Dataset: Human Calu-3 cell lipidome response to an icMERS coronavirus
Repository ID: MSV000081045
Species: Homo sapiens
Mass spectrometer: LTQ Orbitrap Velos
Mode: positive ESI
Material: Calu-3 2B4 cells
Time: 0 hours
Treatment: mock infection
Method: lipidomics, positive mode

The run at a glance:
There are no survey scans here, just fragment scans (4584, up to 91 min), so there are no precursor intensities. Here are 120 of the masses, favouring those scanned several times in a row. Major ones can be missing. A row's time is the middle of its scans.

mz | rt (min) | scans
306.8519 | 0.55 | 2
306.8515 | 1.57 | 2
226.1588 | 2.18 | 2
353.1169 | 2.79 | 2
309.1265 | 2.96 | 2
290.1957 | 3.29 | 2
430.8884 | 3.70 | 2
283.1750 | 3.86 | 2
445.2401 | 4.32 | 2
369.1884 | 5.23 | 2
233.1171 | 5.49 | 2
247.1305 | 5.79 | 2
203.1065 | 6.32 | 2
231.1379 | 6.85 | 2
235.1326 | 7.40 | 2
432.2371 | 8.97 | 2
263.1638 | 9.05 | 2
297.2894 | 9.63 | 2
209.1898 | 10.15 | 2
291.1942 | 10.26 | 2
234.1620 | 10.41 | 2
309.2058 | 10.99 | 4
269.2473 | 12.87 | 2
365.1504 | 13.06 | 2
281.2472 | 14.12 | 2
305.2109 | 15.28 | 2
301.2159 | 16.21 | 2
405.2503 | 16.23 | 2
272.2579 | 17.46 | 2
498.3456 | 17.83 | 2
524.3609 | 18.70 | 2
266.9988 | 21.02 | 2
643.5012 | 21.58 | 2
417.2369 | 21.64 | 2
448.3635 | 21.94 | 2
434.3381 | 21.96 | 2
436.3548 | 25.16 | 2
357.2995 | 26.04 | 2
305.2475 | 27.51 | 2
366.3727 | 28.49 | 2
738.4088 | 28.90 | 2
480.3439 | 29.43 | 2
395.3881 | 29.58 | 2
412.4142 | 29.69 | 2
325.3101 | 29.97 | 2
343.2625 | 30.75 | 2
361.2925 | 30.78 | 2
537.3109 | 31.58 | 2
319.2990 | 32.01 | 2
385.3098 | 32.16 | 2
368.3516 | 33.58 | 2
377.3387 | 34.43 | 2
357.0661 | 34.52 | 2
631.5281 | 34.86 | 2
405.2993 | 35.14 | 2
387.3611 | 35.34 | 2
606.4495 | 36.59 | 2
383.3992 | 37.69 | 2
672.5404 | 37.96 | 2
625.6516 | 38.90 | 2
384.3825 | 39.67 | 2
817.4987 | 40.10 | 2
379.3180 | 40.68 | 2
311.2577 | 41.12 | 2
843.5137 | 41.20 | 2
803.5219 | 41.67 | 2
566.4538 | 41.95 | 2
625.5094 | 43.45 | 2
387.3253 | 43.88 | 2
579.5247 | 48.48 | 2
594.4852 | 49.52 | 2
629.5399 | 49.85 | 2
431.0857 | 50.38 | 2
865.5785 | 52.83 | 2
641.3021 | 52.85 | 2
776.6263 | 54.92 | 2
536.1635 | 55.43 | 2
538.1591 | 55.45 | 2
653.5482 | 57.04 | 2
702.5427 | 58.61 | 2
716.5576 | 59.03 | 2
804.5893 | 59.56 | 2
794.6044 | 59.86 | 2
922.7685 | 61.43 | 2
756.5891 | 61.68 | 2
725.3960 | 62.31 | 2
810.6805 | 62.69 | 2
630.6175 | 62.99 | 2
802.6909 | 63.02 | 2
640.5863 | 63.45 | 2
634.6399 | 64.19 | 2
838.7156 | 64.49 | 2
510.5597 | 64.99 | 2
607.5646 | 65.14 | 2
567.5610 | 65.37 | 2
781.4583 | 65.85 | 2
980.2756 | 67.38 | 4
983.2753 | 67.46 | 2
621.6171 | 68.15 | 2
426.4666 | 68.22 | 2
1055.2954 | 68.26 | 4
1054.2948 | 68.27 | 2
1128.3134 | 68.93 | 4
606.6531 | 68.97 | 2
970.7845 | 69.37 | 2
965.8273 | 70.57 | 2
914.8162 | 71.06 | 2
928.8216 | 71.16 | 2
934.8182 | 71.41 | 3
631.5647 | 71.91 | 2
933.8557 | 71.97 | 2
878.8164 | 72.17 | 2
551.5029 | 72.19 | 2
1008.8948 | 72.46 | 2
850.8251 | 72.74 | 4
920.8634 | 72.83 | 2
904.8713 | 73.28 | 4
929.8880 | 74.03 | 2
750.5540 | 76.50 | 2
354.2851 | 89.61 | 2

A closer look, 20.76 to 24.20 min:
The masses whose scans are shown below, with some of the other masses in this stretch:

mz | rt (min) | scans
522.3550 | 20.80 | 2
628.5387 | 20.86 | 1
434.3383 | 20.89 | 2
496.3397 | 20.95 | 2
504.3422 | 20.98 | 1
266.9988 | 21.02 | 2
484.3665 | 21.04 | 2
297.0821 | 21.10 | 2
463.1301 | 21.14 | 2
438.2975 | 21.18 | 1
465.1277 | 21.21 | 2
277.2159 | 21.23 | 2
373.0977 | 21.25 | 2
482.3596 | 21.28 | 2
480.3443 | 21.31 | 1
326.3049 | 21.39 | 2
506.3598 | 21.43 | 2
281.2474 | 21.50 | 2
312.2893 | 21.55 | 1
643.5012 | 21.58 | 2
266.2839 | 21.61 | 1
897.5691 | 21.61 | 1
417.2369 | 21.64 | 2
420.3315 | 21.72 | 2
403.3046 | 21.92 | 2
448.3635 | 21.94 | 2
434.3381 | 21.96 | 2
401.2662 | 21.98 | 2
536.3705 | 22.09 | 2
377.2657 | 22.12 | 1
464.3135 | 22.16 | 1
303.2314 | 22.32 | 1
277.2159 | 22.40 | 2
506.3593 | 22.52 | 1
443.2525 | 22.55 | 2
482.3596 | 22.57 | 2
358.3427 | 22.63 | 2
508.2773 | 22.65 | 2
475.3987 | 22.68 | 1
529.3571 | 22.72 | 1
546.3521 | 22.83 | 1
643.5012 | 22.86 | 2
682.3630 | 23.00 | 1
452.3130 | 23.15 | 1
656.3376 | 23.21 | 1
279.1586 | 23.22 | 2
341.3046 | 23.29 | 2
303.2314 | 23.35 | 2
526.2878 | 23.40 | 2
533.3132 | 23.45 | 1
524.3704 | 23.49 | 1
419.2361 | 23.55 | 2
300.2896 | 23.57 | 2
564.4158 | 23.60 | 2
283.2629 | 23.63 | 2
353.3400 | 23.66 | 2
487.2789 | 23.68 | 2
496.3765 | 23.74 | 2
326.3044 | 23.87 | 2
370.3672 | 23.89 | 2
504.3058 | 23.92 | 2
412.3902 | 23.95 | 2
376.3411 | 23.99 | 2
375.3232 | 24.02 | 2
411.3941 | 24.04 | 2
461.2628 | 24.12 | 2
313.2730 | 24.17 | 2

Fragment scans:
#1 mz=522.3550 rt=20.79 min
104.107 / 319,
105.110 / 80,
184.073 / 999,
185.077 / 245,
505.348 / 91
Fragments are those of a lysophosphatidylcholine. Mass fits LPC 18:1, C26H52NO7P, as [M+H]+.
Peak assignments: 104.107: C5H14NO+ | 184.073: C5H15NO4P+

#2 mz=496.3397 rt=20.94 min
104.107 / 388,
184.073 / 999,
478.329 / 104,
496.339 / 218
Level 3: LPC 16:0 | C24H50NO7P | [M+H]+.
Peak assignments: 104.107: C5H14NO+ | 184.073: C5H15NO4P+ | 478.329: C24H49NO6P+ (H2O lost) | 496.339: precursor

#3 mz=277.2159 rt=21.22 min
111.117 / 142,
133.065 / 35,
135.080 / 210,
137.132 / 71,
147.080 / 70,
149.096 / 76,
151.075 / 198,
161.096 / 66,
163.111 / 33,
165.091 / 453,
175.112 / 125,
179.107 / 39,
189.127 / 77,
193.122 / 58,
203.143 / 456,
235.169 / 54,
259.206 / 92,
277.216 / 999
Ion formula C18H29O2+; adduct and structure open.
Peak assignments: 111.117: C8H15+ (C10H14O2 lost) | 133.065: C9H9O+ (C9H20O lost) | 135.080: C9H11O+ (C9H18O lost) | 137.132: C10H17+ (C8H12O2 lost) | 147.080: C10H11O+ (C8H18O lost) | 149.096: C10H13O+ (C8H16O lost) | 151.075: C9H11O2+ (C9H18 lost) | 161.096: C11H13O+ (C7H16O lost) | 163.111: C11H15O+ (C7H14O lost) | 165.091: C10H13O2+ (C8H16 lost) | 175.112: C12H15O+ (C6H14O lost) | 179.107: C11H15O2+ (C7H14 lost) | 189.127: C13H17O+ (C5H12O lost) | 193.122: C12H17O2+ (C6H12 lost) | 203.143: C14H19O+ (C4H10O lost) | 235.169: C15H23O2+ (C3H6 lost) | 259.206: C18H27O+ (H2O lost) | 277.216: precursor

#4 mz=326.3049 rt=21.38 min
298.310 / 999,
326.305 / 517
Ion formula C20H40NO2+; adduct and structure open.
Peak assignments: 298.310: C19H40NO+ (CO lost) | 326.305: precursor

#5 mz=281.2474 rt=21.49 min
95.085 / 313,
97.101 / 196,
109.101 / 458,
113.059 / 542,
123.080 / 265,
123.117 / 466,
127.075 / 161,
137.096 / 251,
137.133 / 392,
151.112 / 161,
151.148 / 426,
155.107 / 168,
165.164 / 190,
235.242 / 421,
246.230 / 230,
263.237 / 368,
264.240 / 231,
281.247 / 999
Ion formula C18H33O2+; adduct and structure open.
Peak assignments: 95.085: C7H11+ (C11H22O2 lost) | 97.101: C7H13+ (C11H20O2 lost) | 109.101: C8H13+ (C10H20O2 lost) | 113.059: C6H9O2+ (C12H24 lost) | 123.080: C8H11O+ (C10H22O lost) | 123.117: C9H15+ (C9H18O2 lost) | 127.075: C7H11O2+ (C11H22 lost) | 137.096: C9H13O+ (C9H20O lost) | 137.133: C10H17+ (C8H16O2 lost) | 151.112: C10H15O+ (C8H18O lost) | 151.148: C11H19+ (C7H14O2 lost) | 155.107: C9H15O2+ (C9H18 lost) | 165.164: C12H21+ (C6H12O2 lost) | 235.242: C17H31+ (CH2O2 lost) | 263.237: C18H31O+ (H2O lost) | 281.247: precursor

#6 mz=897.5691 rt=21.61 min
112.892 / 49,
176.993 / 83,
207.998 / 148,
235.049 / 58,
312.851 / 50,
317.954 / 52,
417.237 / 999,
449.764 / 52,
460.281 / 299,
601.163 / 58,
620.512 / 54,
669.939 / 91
Tentatively the lipid LPE O-16:1 (C21H44NO6P, [2M+Na]+). This ion alone may not settle the call.
Peak assignments: 176.993: C3H7NaO5P+ | 207.998: C3H8NNaO6P+ | 620.512: C36H72NNaO3P+

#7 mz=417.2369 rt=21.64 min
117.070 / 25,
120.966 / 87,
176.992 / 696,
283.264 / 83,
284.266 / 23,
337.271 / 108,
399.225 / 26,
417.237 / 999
Likely formula C19H39O6P ([M+Na]+, ion C19H39NaO6P+).
Peak assignments: 176.992: C3H7NaO5P+ | 283.264: C18H35O2+ (CH4NaO4P lost) | 337.271: C19H38NaO3+ (HPO3 lost) | 417.237: precursor
Possible structures for C19H39O6P [M+Na]+ (probability): (2-pentadecyl-1,3-dioxolan-4-yl)methyl dihydrogen phosphate, CCCCCCCCCCCCCCCC1OCC(COP(=O)(O)O)O1 0.45 | not listed 0.55

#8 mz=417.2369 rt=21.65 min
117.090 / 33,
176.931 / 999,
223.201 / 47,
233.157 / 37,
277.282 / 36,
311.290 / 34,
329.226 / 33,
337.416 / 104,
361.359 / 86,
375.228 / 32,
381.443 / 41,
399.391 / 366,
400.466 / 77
Ion formula C19H39NaO6P+; adduct and structure open. A better scan would help confirm this. Much of the strong signal is not assigned to this ion.

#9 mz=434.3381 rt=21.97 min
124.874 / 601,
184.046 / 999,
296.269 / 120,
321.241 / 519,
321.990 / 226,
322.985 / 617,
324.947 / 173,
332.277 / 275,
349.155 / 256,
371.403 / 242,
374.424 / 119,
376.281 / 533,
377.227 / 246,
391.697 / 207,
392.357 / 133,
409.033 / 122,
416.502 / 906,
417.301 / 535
Ion formula C23H49NO4P+; adduct and structure open. A better scan would help confirm this.

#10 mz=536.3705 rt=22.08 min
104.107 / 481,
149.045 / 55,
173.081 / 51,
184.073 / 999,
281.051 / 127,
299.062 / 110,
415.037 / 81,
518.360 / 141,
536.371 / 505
Level 3: LPC 19:1 | C27H54NO7P | [M+H]+. The chain is known only by its carbons and double bonds.
Peak assignments: 104.107: C5H14NO+ | 173.081: C8H13O4+ | 184.073: C5H15NO4P+ | 518.360: C27H53NO6P+ (H2O lost) | 536.371: precursor

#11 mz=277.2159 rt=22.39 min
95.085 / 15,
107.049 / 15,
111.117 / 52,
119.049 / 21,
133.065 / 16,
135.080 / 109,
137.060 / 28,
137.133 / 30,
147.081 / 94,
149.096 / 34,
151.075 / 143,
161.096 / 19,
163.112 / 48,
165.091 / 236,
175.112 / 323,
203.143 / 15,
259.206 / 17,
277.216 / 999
Ion formula C18H29O2+; adduct and structure open.
Peak assignments: 95.085: C7H11+ (C11H18O2 lost) | 107.049: C7H7O+ (C11H22O lost) | 111.117: C8H15+ (C10H14O2 lost) | 119.049: C8H7O+ (C10H22O lost) | 133.065: C9H9O+ (C9H20O lost) | 135.080: C9H11O+ (C9H18O lost) | 137.060: C8H9O2+ (C10H20 lost) | 137.133: C10H17+ (C8H12O2 lost) | 147.081: C10H11O+ (C8H18O lost) | 149.096: C10H13O+ (C8H16O lost) | 151.075: C9H11O2+ (C9H18 lost) | 161.096: C11H13O+ (C7H16O lost) | 163.112: C11H15O+ (C7H14O lost) | 165.091: C10H13O2+ (C8H16 lost) | 175.112: C12H15O+ (C6H14O lost) | 203.143: C14H19O+ (C4H10O lost) | 259.206: C18H27O+ (H2O lost) | 277.216: precursor

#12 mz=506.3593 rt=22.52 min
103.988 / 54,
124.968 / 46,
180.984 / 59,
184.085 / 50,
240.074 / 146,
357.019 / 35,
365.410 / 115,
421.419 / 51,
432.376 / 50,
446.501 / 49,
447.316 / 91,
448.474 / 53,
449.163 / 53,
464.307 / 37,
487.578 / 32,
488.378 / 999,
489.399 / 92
Tentative composition C26H53NO6P+.

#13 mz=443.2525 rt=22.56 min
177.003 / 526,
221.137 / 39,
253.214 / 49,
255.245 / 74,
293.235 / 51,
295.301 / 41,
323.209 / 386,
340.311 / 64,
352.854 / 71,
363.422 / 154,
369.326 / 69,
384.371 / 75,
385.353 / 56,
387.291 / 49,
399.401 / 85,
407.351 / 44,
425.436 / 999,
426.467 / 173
Ion formula C21H41NaO6P+; adduct and structure open. A better scan would help confirm this. Much of the strong signal is not assigned to this ion.

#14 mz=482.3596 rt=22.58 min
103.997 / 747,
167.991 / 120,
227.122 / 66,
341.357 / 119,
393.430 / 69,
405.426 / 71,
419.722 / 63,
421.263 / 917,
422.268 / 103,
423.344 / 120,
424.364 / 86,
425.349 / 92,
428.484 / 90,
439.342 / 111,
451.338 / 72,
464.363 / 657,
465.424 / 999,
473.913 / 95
Ion formula C24H53NO6P+; adduct and structure open. A better scan would help confirm this. Much of the strong signal is not assigned to this ion.

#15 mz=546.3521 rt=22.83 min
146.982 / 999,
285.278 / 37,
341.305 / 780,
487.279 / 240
Tentatively the lipid LPC 18:0 (C26H54NO7P, [M+Na]+).
Peak assignments: 146.982: C2H5NaO4P+ | 341.305: C21H41O3+ | 487.279: C23H45NaO7P+ (C3H9N lost)

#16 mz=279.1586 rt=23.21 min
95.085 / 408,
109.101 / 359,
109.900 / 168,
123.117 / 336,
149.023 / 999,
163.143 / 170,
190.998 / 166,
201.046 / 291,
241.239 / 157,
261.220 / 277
Likely formula C16H22O4 ([M+H]+, ion C16H23O4+).
Peak assignments: 95.085: C7H11+ (C9H12O4 lost) | 109.101: C8H13+ (C8H10O4 lost) | 123.117: C9H15+ (C7H8O4 lost) | 149.023: C8H5O3+ (C8H18O lost)

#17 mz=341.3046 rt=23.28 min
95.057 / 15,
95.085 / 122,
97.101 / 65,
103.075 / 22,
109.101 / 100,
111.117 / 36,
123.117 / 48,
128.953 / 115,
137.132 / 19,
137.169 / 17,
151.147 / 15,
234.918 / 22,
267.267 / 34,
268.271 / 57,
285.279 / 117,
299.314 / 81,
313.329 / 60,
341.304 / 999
Lipid MG 18:0 (C21H42O4, [M+H-H2O]+); chains and positions are not fixed.
Peak assignments: 95.085: C7H11+ | 97.101: C7H13+ | 103.075: C5H11O2+ | 109.101: C8H13+ | 111.117: C8H15+ | 123.117: C9H15+ | 137.132: C10H17+ | 151.147: C11H19+ (C10H22O3 lost) | 267.267: C18H35O+ (C3H6O2 lost) | 285.279: C18H37O2+ (C3H4O lost) | 341.304: precursor

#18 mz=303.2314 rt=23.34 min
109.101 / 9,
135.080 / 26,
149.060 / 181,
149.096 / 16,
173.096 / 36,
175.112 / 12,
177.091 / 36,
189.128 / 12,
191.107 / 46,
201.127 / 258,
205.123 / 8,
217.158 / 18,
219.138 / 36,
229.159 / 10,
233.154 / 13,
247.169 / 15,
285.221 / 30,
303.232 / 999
Ion formula C20H31O2+; adduct and structure open.
Peak assignments: 135.080: C9H11O+ (C11H20O lost) | 149.060: C9H9O2+ (C11H22 lost) | 149.096: C10H13O+ (C10H18O lost) | 173.096: C12H13O+ (C8H18O lost) | 175.112: C12H15O+ (C8H16O lost) | 177.091: C11H13O2+ (C9H18 lost) | 189.128: C13H17O+ (C7H14O lost) | 191.107: C12H15O2+ (C8H16 lost) | 201.127: C14H17O+ (C6H14O lost) | 217.158: C15H21O+ (C5H10O lost) | 219.138: C14H19O2+ (C6H12 lost) | 233.154: C15H21O2+ (C5H10 lost) | 247.169: C16H23O2+ (C4H8 lost) | 285.221: C20H29O+ (H2O lost) | 303.232: precursor

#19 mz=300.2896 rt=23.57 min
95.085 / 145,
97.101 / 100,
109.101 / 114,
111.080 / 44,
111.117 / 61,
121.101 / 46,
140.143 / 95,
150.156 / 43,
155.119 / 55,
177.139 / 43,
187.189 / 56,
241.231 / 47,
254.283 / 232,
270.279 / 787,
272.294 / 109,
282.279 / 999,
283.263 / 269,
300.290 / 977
Likely formula C18H37NO2 ([M+H]+, ion C18H38NO2+).
Peak assignments: 95.085: C7H11+ | 97.101: C7H13+ | 109.101: C8H13+ | 111.080: C7H11O+ | 111.117: C8H15+ (C10H23NO2 lost) | 121.101: C9H13+ | 140.143: C9H18N+ (C9H20O2 lost) | 254.283: C17H36N+ (CH2O2 lost) | 270.279: C17H36NO+ (CH2O lost) | 272.294: C17H38NO+ (CO lost) | 282.279: C18H36NO+ (H2O lost) | 283.263: C18H35O2+ (NH3 lost) | 300.290: precursor

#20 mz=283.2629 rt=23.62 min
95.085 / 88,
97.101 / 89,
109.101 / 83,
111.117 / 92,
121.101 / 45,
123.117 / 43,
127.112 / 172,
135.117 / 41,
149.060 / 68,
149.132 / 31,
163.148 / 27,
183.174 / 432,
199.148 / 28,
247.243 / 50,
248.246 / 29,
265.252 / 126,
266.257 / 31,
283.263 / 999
Comes out with scan 19, and together they fit one molecule, C18H37NO2, as [M+H]+ there and [M+H-NH3]+ here. The ion is then C18H35O2+.
Peak assignments: 95.085: C7H11+ (C11H24O2 lost) | 97.101: C7H13+ (C11H22O2 lost) | 109.101: C8H13+ (C10H22O2 lost) | 111.117: C8H15+ (C10H20O2 lost) | 121.101: C9H13+ | 123.117: C9H15+ (C9H20O2 lost) | 127.112: C8H15O+ (C10H20O lost) | 135.117: C10H15+ | 149.132: C11H17+ | 183.174: C12H23O+ (C6H12O lost) | 247.243: C18H31+ (2 H2O lost) | 265.252: C18H33O+ (H2O lost) | 283.263: precursor

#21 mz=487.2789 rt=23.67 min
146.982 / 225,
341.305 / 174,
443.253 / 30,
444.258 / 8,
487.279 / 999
Likely formula C23H45O7P ([M+Na]+, ion C23H45NaO7P+).
Peak assignments: 146.982: C2H5NaO4P+ | 341.305: C21H41O3+ (C2H4NaO4P lost) | 443.253: C21H41NaO6P+ (C2H4O lost) | 487.279: precursor
Possible structures for C23H45O7P [M+Na]+ (probability): CCCCCCCCCCCCCCCCCC(=O)OCC(O)COP1(=O)OCCO1 (in silico) 0.19 | not listed 0.81

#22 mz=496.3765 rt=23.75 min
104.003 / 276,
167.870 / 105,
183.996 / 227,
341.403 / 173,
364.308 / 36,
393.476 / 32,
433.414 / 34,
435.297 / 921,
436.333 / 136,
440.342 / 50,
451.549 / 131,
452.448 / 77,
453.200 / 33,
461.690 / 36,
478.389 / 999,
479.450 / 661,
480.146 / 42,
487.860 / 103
Ion formula C25H55NO6P+; adduct and structure open. A better scan would help confirm this. Much of the strong signal is not assigned to this ion.

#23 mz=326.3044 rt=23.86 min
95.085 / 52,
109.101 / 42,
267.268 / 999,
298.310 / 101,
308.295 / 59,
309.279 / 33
Likely formula C20H39NO2 ([M+H]+, ion C20H40NO2+).
Peak assignments: 95.085: C7H11+ | 109.101: C8H13+ | 267.268: C18H35O+ (C2H5NO lost) | 298.310: C19H40NO+ (CO lost) | 308.295: C20H38NO+ (H2O lost)
Possible structures for C20H39NO2 [M+H]+ (probability): N-(2-oxoethyl)octadecanamide, CCCCCCCCCCCCCCCCCC(=O)NCC=O 0.26 | not listed 0.74

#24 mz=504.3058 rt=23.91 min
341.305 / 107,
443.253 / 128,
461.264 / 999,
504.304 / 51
[M+Na]+ of LPE 18:0, C23H48NO7P; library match, given at the level the spectrum supports. The spectrum gives chain length, not branching or attachment site.
Peak assignments: 341.305: C21H41O3+ (C2H7NNaO4P lost) | 443.253: C21H41NaO6P+ (C2H7NO lost) | 461.264: C21H43NaO7P+ (C2H5N lost) | 504.304: precursor

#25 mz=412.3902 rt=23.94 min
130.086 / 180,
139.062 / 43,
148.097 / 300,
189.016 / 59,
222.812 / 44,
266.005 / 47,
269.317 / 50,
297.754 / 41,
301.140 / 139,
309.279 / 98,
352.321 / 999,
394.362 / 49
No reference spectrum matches. No confident formula. Small ions: 148.097 C6H14NO3+, 130.086 C6H12NO2+.

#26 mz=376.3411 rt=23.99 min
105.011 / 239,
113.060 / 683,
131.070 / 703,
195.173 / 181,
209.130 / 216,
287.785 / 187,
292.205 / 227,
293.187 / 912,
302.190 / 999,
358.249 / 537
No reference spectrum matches. No confident formula. Small ions: 131.070 C6H11O3+, 113.060 C6H9O2+.

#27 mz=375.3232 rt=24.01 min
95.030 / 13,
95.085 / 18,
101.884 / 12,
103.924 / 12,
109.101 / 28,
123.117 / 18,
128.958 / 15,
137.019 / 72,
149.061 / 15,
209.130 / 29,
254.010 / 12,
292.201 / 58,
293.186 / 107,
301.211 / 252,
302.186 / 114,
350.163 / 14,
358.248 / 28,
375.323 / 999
Ion formula C23H44NaO2+; adduct and structure open. This ion alone may not settle the call.

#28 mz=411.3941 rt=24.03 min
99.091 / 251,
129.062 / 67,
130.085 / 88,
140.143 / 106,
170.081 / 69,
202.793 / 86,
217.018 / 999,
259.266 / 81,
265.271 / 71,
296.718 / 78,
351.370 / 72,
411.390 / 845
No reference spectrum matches. No confident formula. Small ions: 170.081 C8H12NO3+, 140.143 C9H18N+, 99.091 C5H11N2+.

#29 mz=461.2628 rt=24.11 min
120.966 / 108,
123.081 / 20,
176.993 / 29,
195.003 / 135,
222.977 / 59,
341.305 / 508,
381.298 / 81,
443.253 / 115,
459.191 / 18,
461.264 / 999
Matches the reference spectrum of LPA 18:0: C21H43O7P, ion [M+Na]+.
Peak assignments: 195.003: C3H9NaO6P+ | 381.298: C21H42NaO4+ (HPO3 lost) | 443.253: C21H41NaO6P+ (H2O lost) | 461.264: precursor

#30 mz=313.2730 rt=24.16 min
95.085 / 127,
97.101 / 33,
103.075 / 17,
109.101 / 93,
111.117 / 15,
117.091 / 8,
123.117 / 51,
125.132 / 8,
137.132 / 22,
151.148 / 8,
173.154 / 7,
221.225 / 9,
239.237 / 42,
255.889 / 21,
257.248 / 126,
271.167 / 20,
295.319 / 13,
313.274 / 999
Likely the lipid MG 16:0 (C19H38O4, [M+H-H2O]+).
Peak assignments: 95.085: C7H11+ | 97.101: C7H13+ | 103.075: C5H11O2+ | 109.101: C8H13+ | 111.117: C8H15+ | 117.091: C6H13O2+ (C13H24O lost) | 123.117: C9H15+ (C10H22O3 lost) | 125.132: C9H17+ (C10H20O3 lost) | 137.132: C10H17+ (C9H20O3 lost) | 151.148: C11H19+ (C8H18O3 lost) | 173.154: C10H21O2+ (C9H16O lost) | 221.225: C16H29+ (C3H8O3 lost) | 239.237: C16H31O+ (C3H6O2 lost) | 257.248: C16H33O2+ (C3H4O lost) | 313.274: precursor

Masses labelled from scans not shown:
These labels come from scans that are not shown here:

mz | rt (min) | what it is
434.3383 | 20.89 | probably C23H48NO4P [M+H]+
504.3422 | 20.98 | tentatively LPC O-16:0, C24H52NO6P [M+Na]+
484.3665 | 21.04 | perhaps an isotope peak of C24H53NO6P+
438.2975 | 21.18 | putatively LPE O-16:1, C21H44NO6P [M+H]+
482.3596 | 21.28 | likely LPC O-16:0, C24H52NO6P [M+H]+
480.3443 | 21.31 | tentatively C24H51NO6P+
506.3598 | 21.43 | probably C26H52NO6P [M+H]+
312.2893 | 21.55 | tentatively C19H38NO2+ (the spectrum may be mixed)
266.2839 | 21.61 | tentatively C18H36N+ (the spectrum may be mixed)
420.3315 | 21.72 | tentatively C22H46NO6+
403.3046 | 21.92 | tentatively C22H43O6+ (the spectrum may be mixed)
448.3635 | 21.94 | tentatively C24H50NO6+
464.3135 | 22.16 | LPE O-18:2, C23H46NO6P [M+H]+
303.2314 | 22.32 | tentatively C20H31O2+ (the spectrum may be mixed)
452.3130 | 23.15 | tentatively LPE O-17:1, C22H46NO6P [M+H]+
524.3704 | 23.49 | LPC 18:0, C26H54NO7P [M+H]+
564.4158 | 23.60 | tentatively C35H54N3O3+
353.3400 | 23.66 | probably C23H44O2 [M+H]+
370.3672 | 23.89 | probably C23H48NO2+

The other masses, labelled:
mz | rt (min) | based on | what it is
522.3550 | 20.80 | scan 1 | LPC 18:1, C26H52NO7P [M+H]+
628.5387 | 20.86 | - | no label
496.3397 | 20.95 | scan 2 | LPC 16:0, C24H50NO7P [M+H]+
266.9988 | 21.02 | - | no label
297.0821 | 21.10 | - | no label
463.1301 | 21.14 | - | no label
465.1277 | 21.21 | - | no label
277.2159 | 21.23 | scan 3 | C18H29O2+
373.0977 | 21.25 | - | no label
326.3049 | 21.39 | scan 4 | C20H40NO2+
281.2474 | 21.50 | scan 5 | C18H33O2+
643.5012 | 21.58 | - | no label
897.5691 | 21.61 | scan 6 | tentatively LPE O-16:1, C21H44NO6P [2M+Na]+
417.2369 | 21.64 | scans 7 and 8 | probably C19H39O6P [M+Na]+
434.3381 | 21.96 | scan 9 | probably C23H49NO4P+
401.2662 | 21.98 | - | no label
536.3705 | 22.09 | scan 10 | LPC 19:1, C27H54NO7P [M+H]+
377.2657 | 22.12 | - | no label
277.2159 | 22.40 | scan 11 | C18H29O2+
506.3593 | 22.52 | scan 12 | tentatively C26H53NO6P+
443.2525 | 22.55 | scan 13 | probably C21H41NaO6P+ (the spectrum may be mixed)
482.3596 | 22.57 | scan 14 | probably C24H53NO6P+ (the spectrum may be mixed)
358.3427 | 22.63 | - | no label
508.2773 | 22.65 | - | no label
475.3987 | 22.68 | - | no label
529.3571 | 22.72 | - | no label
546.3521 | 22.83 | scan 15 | tentatively LPC 18:0, C26H54NO7P [M+Na]+
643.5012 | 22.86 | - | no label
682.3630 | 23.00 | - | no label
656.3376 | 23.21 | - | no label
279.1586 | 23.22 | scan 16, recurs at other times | probably C16H22O4 [M+H]+ (perhaps background, or a peak's tail)
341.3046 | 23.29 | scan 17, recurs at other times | MG 18:0, C21H42O4 [M+H-H2O]+ (perhaps background, or a peak's tail)
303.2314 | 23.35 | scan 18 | C20H31O2+
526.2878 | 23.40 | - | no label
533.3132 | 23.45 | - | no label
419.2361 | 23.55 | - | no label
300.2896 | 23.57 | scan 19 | probably C18H37NO2 [M+H]+
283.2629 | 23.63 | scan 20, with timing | probably [M+H-NH3]+ of the molecule that gives 300.2896 (C18H37NO2)
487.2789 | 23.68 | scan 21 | probably C23H45O7P [M+Na]+
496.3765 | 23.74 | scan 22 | probably C25H55NO6P+ (the spectrum may be mixed)
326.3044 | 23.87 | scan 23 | probably C20H39NO2 [M+H]+
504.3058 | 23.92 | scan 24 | putatively LPE 18:0, C23H48NO7P [M+Na]+
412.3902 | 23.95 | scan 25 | no label
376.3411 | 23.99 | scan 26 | no label
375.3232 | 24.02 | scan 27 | probably C23H44NaO2+
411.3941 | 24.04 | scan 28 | no label
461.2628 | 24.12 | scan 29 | putatively LPA 18:0, C21H43O7P [M+Na]+
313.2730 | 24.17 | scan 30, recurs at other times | likely MG 16:0, C19H38O4 [M+H-H2O]+ (perhaps background, or a peak's tail)

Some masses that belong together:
- At 23.57 min, 2 masses probably come from one molecule, C18H37NO2: 300.2896 [M+H]+ and 283.2629 [M+H-NH3]+.